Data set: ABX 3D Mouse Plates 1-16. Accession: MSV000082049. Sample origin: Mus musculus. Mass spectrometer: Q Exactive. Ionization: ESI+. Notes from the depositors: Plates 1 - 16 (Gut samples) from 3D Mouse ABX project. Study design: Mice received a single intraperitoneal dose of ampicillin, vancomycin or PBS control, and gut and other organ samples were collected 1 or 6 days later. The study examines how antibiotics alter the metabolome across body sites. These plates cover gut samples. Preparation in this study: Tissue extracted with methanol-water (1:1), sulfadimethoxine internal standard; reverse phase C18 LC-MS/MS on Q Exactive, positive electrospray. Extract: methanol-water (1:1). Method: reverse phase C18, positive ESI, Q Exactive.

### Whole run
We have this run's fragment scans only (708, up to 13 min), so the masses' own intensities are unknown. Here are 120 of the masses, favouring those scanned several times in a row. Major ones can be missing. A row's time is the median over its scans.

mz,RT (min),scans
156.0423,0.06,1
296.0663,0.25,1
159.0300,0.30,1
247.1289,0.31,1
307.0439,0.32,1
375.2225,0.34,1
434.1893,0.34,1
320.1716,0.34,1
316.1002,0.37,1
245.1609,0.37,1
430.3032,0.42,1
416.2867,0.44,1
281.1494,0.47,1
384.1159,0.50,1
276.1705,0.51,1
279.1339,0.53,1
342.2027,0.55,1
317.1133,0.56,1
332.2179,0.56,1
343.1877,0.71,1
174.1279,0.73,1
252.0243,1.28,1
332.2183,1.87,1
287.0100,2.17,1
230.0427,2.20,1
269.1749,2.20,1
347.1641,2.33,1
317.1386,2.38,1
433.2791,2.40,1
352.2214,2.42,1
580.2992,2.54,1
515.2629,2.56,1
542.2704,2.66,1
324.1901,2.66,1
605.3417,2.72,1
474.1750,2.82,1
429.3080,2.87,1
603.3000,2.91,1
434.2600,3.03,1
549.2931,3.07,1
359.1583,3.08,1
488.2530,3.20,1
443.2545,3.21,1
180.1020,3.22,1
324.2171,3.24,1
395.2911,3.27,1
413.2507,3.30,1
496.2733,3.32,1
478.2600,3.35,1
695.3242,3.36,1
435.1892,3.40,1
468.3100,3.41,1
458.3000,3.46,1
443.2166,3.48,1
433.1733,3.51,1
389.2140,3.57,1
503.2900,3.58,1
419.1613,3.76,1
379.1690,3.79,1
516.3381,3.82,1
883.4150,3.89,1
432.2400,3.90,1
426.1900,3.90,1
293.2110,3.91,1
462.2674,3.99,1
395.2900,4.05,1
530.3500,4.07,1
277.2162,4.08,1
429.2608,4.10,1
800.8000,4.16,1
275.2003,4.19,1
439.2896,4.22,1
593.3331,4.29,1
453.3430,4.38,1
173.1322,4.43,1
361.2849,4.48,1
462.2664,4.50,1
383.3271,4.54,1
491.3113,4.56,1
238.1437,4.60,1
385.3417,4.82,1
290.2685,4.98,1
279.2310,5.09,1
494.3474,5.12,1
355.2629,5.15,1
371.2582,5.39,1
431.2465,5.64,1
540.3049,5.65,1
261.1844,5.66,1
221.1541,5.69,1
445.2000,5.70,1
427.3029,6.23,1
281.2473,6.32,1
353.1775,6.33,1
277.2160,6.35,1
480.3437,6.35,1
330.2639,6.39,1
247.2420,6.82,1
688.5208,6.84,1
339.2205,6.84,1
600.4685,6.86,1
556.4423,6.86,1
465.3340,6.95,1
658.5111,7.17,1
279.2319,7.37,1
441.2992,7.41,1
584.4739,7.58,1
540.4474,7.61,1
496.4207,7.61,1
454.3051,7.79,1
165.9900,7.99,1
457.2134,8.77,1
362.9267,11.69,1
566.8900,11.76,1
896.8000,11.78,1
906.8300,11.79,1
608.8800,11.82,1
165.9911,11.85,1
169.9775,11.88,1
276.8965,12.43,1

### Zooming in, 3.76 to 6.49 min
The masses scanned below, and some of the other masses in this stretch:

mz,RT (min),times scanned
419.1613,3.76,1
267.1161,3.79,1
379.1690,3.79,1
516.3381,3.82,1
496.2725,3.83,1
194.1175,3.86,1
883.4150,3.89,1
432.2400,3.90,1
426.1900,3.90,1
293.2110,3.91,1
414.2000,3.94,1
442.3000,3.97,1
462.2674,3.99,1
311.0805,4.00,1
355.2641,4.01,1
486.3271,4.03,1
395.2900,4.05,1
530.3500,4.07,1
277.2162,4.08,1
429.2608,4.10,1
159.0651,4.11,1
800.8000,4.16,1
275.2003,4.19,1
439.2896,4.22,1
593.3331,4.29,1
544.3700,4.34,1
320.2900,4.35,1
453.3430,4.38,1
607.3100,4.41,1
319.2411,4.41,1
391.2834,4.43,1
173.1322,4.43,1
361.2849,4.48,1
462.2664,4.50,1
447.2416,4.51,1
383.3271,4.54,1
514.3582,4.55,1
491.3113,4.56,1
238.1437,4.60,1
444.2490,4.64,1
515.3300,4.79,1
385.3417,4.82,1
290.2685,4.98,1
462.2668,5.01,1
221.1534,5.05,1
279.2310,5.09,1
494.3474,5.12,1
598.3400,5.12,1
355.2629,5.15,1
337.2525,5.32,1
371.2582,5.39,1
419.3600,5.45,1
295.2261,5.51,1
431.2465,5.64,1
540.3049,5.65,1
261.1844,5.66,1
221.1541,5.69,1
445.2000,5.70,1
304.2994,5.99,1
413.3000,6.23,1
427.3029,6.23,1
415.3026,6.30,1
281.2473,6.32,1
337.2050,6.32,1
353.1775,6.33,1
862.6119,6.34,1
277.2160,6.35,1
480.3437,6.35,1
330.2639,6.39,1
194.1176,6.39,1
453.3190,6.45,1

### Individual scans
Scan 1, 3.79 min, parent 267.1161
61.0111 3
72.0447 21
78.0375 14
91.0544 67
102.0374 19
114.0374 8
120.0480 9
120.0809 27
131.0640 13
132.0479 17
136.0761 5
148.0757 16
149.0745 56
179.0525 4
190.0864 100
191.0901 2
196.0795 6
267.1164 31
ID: Tentatively 3-[(2-phenylacetyl)amino]-N-(2-sulfanylethyl)propanamide, O=C(CCNC(=O)Cc1ccccc1)NCCS (C13H18N2O2S, [M+H]+).
Annotated peaks: 72.0447 C3H6NO+; 78.0375 C2H8NS+; 91.0544 C7H7+; 102.0374 C4H8NS+; 114.0374 C5H8NS+; 120.0480 C4H10NOS+; 120.0809 C8H10N+; 131.0640 C5H11N2S+; 132.0479 C5H10NOS+; 136.0761 C8H10NO+; 148.0757 C9H10NO+; 149.0745 C5H13N2OS+; 190.0864 C11H12NO2+; 196.0795 C10H14NOS+; 267.1164 precursor
Chance of each structure for C13H18N2O2S [M+H]+: 3-[(2-phenylacetyl)amino]-N-(2-sulfanylethyl)propanamide, O=C(CCNC(=O)Cc1ccccc1)NCCS (0.65); other (0.35)

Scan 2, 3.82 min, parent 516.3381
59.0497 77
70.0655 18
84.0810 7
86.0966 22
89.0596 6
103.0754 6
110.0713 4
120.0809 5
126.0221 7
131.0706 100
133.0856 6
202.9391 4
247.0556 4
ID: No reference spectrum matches. Formula: undetermined. Low-mass fragments fit 131.0706 C6H11O3+, 103.0754 C5H11O2+, 89.0596 C4H9O2+, 86.0966 C5H12N+, 84.0810 C5H10N+, 70.0655 C4H8N+, 59.0497 C3H7O+.

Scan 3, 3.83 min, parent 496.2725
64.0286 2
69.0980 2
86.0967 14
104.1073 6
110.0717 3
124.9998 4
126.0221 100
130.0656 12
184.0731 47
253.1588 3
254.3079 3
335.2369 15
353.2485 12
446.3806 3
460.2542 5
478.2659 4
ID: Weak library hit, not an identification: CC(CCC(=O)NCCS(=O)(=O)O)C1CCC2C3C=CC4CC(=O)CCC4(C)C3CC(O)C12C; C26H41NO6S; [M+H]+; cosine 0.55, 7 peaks. Formula: undetermined. Low-mass fragments fit 130.0656 C9H8N+, 104.1073 C5H14NO+, 86.0967 C5H12N+.

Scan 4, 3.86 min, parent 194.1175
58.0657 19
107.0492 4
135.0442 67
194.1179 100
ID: Tentatively (4-carboxyphenyl)methyl-trimethylazanium, C[N+](C)(C)Cc1ccc(C(=O)O)cc1 (C11H16NO2, [M]+).
Annotated peaks: 58.0657 C3H8N+; 107.0492 C7H7O+; 135.0442 C8H7O2+; 194.1179 precursor
Chance of each structure for C11H16NO2 [M]+: (4-carboxyphenyl)methyl-trimethylazanium, C[N+](C)(C)Cc1ccc(C(=O)O)cc1 (0.58); (3-carboxyphenyl)methyl-trimethylazanium, C[N+](C)(C)Cc1cccc(C(=O)O)c1 (0.06); other (0.36)

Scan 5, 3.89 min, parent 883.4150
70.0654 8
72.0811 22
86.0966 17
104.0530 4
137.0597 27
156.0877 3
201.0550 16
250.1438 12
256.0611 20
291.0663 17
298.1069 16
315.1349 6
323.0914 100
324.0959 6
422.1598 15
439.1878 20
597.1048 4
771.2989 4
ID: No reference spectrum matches. Formula: undetermined. Low-mass fragments fit 86.0966 C5H12N+, 72.0811 C4H10N+, 70.0654 C4H8N+.

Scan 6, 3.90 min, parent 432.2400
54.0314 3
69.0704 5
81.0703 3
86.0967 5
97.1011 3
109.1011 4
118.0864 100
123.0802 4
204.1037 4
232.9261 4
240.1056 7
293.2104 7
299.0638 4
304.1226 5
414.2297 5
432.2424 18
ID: Best ion formula, uncertain: C21H38NO6S+. A better scan would help confirm this.
Annotated peaks: 69.0704 C5H9+; 86.0967 C5H12N+; 109.1011 C8H13+; 118.0864 C5H12NO2+; 240.1056 C12H18NO2S+; 293.2104 C18H29O3+; 304.1226 C13H22NO5S+; 414.2297 C21H36NO5S+; 432.2424 precursor

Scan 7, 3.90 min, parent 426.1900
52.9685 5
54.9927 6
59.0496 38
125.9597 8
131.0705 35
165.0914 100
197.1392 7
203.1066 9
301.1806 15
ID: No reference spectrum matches. Formula: undetermined. Low-mass fragments fit 131.0705 C6H11O3+, 59.0496 C3H7O+.

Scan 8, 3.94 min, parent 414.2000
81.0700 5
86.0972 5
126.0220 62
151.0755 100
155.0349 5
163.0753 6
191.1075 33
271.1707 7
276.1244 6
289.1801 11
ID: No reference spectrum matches. Formula: undetermined. Low-mass fragments fit 155.0349 C7H7O4+, 86.0972 C5H12N+, 81.0700 C6H9+.

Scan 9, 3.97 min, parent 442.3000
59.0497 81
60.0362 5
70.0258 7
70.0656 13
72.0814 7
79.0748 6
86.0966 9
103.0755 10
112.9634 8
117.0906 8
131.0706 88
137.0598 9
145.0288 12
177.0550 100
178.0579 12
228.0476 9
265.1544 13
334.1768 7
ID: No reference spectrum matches. Formula: undetermined. Low-mass fragments fit 131.0706 C6H11O3+, 103.0755 C5H11O2+, 86.0966 C5H12N+, 72.0814 C4H10N+, 70.0656 C4H8N+, 59.0497 C3H7O+.

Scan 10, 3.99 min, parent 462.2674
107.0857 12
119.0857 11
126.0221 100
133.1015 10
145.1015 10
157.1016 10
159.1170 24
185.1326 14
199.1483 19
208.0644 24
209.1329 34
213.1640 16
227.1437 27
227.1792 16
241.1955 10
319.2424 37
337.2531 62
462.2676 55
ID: Best ion formula, uncertain: C26H40NO4S+.
Annotated peaks: 107.0857 C8H11+; 119.0857 C9H11+; 126.0221 C2H8NO3S+; 133.1015 C10H13+; 145.1015 C11H13+; 157.1016 C12H13+; 159.1170 C12H15+; 185.1326 C14H17+; 199.1483 C15H19+; 208.0644 C7H14NO4S+; 209.1329 C16H17+; 213.1640 C16H21+; 227.1437 C16H19O+; 227.1792 C17H23+; 241.1955 C18H25+; 319.2424 C24H31+; 337.2531 C24H33O+; 462.2676 precursor

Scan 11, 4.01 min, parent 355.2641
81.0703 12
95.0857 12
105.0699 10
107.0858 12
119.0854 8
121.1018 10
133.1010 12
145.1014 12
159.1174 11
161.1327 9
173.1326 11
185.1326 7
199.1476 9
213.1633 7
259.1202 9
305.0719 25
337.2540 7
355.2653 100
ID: Best ion formula, uncertain: C24H35O2+.
Annotated peaks: 81.0703 C6H9+; 95.0857 C7H11+; 105.0699 C8H9+; 107.0858 C8H11+; 119.0854 C9H11+; 121.1018 C9H13+; 133.1010 C10H13+; 145.1014 C11H13+; 159.1174 C12H15+; 161.1327 C12H17+; 173.1326 C13H17+; 185.1326 C14H17+; 199.1476 C15H19+; 213.1633 C16H21+; 337.2540 C24H33O+; 355.2653 precursor

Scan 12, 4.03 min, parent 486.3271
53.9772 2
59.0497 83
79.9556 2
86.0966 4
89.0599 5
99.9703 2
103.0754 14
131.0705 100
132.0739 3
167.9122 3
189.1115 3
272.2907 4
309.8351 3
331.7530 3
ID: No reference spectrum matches. Formula candidates: C22H48NO10+ 0.70. If right, neutral C22H44O10, [M+NH4]+. If C22H48NO10+: assigned ions: 131.0705 C6H11O3+, 103.0754 C5H11O2+, 89.0599 C4H9O2+, 59.0497 C3H7O+.

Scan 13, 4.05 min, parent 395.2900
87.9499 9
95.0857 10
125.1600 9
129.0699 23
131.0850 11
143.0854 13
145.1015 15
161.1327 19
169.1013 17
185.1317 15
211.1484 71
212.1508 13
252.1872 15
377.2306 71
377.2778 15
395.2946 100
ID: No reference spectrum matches. Formula: undetermined. Low-mass fragments fit 169.1013 C13H13+, 161.1327 C12H17+, 145.1015 C11H13+, 143.0854 C11H11+, 131.0850 C10H11+, 129.0699 C10H9+, 95.0857 C7H11+.

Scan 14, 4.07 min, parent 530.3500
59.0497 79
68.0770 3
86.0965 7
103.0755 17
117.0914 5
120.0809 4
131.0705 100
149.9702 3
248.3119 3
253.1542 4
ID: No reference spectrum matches. Formula candidates: C31H48NO6+ 0.11. Low-mass fragments fit 131.0705 C6H11O3+, 103.0755 C5H11O2+, 86.0965 C5H12N+, 59.0497 C3H7O+.

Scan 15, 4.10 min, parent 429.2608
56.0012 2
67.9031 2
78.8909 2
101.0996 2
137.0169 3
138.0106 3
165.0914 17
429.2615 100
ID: Ion C24H38NaO5+, likely [M+Na]+ of C24H38O5; structure open. Class: Steroids and steroid derivatives. This ion alone may not settle the call.
Annotated peaks: 165.0914 C10H13O2+; 429.2615 precursor

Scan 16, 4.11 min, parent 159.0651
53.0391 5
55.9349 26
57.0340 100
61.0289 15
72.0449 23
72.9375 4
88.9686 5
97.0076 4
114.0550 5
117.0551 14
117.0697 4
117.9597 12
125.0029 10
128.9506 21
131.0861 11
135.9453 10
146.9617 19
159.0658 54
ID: Best ion formula, uncertain: C7H11O4+. May be an in-source fragment.

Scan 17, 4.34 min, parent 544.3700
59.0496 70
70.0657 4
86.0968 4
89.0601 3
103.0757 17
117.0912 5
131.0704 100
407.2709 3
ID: Formula C25H50O11 ([M+NH4]+), rings plus double bonds: 1. No structure assigned.
Annotated peaks: 59.0496 C3H7O+; 103.0757 C5H11O2+; 117.0912 C6H13O2+; 131.0704 C6H11O3+

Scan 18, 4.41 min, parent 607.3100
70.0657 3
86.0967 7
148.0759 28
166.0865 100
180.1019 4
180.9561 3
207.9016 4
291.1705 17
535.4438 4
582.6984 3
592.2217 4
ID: Ion C33H43N4O7+, likely [M+H]+ of C33H42N4O7; structure open. Class: Tetrapyrroles and derivatives.
Annotated peaks: 86.0967 C5H12N+; 148.0759 C9H10NO+; 166.0865 C9H12NO2+; 291.1705 C16H23N2O3+

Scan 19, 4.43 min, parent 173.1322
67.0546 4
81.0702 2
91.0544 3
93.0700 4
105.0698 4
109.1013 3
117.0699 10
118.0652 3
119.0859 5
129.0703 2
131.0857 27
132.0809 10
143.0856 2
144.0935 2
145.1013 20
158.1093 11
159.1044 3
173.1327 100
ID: Composition C13H17+; not identified further.
Annotated peaks: 67.0546 C5H7+; 81.0702 C6H9+; 91.0544 C7H7+; 93.0700 C7H9+; 105.0698 C8H9+; 109.1013 C8H13+; 117.0699 C9H9+; 119.0859 C9H11+; 129.0703 C10H9+; 131.0857 C10H11+; 143.0856 C11H11+; 145.1013 C11H13+; 158.1093 C12H14+•; 173.1327 precursor
Chance of each structure: 1,1,6-Trimethyl-1,2-dihydronaphthalene, Cc1ccc2c(c1)C=CCC2(C)C as [M+H]+ (0.19); 4,6,7-trimethyl-1,2,3,4-tetrahydronaphthalen-1-ol, Cc1cc2c(cc1C)C(O)CCC2C as [M+H-H2O]+ (0.09); 2,2,4,7-tetramethyl-1,3-dihydroinden-1-ol, Cc1ccc(C)c2c1CC(C)(C)C2O as [M+H-H2O]+ (0.05); other (0.67)

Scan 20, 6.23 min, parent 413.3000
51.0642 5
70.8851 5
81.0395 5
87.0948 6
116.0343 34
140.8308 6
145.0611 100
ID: Best ion formula, uncertain: C22H41N2O5+. Class: Carboxylic acids and derivatives. A better scan would help confirm this.
Annotated peaks: 116.0343 C4H6NO3+; 145.0611 C5H9N2O3+

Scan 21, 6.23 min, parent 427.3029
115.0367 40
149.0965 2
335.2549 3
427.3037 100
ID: Ion C22H44NaO6+, likely [M+Na]+ of C22H44O6; structure open.
Annotated peaks: 115.0367 C3H8NaO3+; 149.0965 C10H13O+; 335.2549 C19H36NaO3+; 427.3037 precursor

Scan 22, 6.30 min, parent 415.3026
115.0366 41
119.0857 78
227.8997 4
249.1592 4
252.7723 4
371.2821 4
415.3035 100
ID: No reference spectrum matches. Formula: undetermined. Low-mass fragments fit 119.0857 C9H11+.

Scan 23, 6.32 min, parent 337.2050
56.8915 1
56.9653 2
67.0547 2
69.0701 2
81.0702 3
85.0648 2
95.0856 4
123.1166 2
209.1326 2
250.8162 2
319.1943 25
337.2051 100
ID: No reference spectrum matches. Formula candidates: C17H29N4OS+ 0.54. If right, neutral C17H28N4OS, [M+H]+. If C17H29N4OS+: fragment formulas: 319.1943 C17H27N4S+, 123.1166 C9H15+, 95.0856 C7H11+, 85.0648 C5H9O+, 81.0702 C6H9+, 69.0701 C5H9+, 67.0547 C5H7+. Precursor loses H2O to 319.1943.

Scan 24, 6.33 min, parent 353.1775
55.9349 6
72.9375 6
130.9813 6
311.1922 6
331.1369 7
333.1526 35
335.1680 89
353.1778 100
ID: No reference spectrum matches. Formula candidates: C19H29O4S+ 0.23. Precursor loses H2O to 335.1680.

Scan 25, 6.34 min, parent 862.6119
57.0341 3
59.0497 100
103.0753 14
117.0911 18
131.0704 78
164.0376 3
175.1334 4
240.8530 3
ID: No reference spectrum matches. Formula: undetermined. Low-mass fragments fit 117.0911 C6H13O2+, 59.0497 C3H7O+.

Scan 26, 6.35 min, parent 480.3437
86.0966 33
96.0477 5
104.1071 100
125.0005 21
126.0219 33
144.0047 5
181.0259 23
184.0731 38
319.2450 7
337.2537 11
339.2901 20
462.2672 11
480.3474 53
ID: Ion C24H51NO6P+, likely [M+H]+ of C24H50NO6P; structure open. Class: Glycerophospholipids.
Annotated peaks: 86.0966 C5H12N+; 104.1071 C5H14NO+; 125.0005 C2H6O4P+; 181.0259 C5H10O5P+; 184.0731 C5H15NO4P+; 339.2901 C21H39O3+; 480.3474 precursor

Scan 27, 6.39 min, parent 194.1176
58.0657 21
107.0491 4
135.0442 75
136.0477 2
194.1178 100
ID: Tentatively (4-carboxyphenyl)methyl-trimethylazanium, C[N+](C)(C)Cc1ccc(C(=O)O)cc1 (C11H16NO2, [M]+).
Annotated peaks: 58.0657 C3H8N+; 107.0491 C7H7O+; 135.0442 C8H7O2+; 194.1178 precursor
Chance of each structure for C11H16NO2 [M]+: (4-carboxyphenyl)methyl-trimethylazanium, C[N+](C)(C)Cc1ccc(C(=O)O)cc1 (0.58); (3-carboxyphenyl)methyl-trimethylazanium, C[N+](C)(C)Cc1cccc(C(=O)O)c1 (0.06); other (0.36)

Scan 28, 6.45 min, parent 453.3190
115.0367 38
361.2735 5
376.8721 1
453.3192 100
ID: Best ion formula, uncertain: C24H46NaO6+.
Annotated peaks: 115.0367 C3H8NaO3+; 453.3192 precursor

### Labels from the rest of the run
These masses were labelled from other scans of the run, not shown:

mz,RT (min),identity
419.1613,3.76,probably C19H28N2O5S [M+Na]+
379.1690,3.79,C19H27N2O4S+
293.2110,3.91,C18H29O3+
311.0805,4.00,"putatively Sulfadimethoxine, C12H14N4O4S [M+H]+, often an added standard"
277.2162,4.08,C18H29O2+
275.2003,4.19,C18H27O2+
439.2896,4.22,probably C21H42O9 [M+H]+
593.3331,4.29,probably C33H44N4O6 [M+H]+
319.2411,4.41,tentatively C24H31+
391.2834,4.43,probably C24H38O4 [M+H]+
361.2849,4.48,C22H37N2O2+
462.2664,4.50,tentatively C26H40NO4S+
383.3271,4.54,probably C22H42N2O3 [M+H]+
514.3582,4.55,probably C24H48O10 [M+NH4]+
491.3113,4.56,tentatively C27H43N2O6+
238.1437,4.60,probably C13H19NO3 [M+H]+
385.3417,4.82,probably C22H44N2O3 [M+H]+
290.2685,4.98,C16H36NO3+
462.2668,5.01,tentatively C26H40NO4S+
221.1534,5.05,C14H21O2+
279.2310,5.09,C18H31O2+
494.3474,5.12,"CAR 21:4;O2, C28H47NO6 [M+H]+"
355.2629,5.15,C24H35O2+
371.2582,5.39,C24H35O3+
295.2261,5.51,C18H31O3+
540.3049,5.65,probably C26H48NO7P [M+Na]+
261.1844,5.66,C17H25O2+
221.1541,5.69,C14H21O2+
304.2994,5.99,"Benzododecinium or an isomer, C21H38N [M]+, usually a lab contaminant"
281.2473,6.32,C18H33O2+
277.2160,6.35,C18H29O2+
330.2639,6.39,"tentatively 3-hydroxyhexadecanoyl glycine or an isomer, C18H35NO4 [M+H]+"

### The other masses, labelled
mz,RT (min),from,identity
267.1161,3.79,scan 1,"tentatively 3-[(2-phenylacetyl)amino]-N-(2-sulfanylethyl)propanamide, C13H18N2O2S [M+H]+"
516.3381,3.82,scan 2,unknown
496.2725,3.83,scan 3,unknown
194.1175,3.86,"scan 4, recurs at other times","tentatively (4-carboxyphenyl)methyl-trimethylazanium, C11H16NO2 [M]+, usually a lab contaminant (perhaps background, or a peak's tail)"
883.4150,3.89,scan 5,unknown
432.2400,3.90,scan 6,tentatively C21H38NO6S+
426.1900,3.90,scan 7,unknown
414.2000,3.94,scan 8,unknown
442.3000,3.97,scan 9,unknown
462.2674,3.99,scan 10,tentatively C26H40NO4S+
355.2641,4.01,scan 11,tentatively C24H35O2+
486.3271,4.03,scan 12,unknown
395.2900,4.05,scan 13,unknown
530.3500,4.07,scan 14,unknown
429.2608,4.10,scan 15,probably C24H38O5 [M+Na]+
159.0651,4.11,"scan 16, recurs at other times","tentatively C7H11O4+ (perhaps background, or a peak's tail)"
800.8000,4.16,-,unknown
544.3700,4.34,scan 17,probably C25H50O11 [M+NH4]+
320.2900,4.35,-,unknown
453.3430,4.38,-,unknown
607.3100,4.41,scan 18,probably C33H42N4O7 [M+H]+
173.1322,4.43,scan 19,C13H17+
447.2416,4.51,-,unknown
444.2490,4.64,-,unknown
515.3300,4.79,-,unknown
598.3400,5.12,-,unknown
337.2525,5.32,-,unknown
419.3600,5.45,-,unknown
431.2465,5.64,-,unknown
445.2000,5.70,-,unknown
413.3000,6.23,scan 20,tentatively C22H41N2O5+
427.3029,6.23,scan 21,probably C22H44O6 [M+Na]+
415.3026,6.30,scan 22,unknown
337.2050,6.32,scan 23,unknown
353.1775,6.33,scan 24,unknown
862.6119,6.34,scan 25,unknown
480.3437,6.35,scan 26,probably C24H50NO6P [M+H]+
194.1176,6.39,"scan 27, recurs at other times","tentatively (4-carboxyphenyl)methyl-trimethylazanium, C11H16NO2 [M]+, usually a lab contaminant (perhaps background, or a peak's tail)"
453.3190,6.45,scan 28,tentatively C24H46NaO6+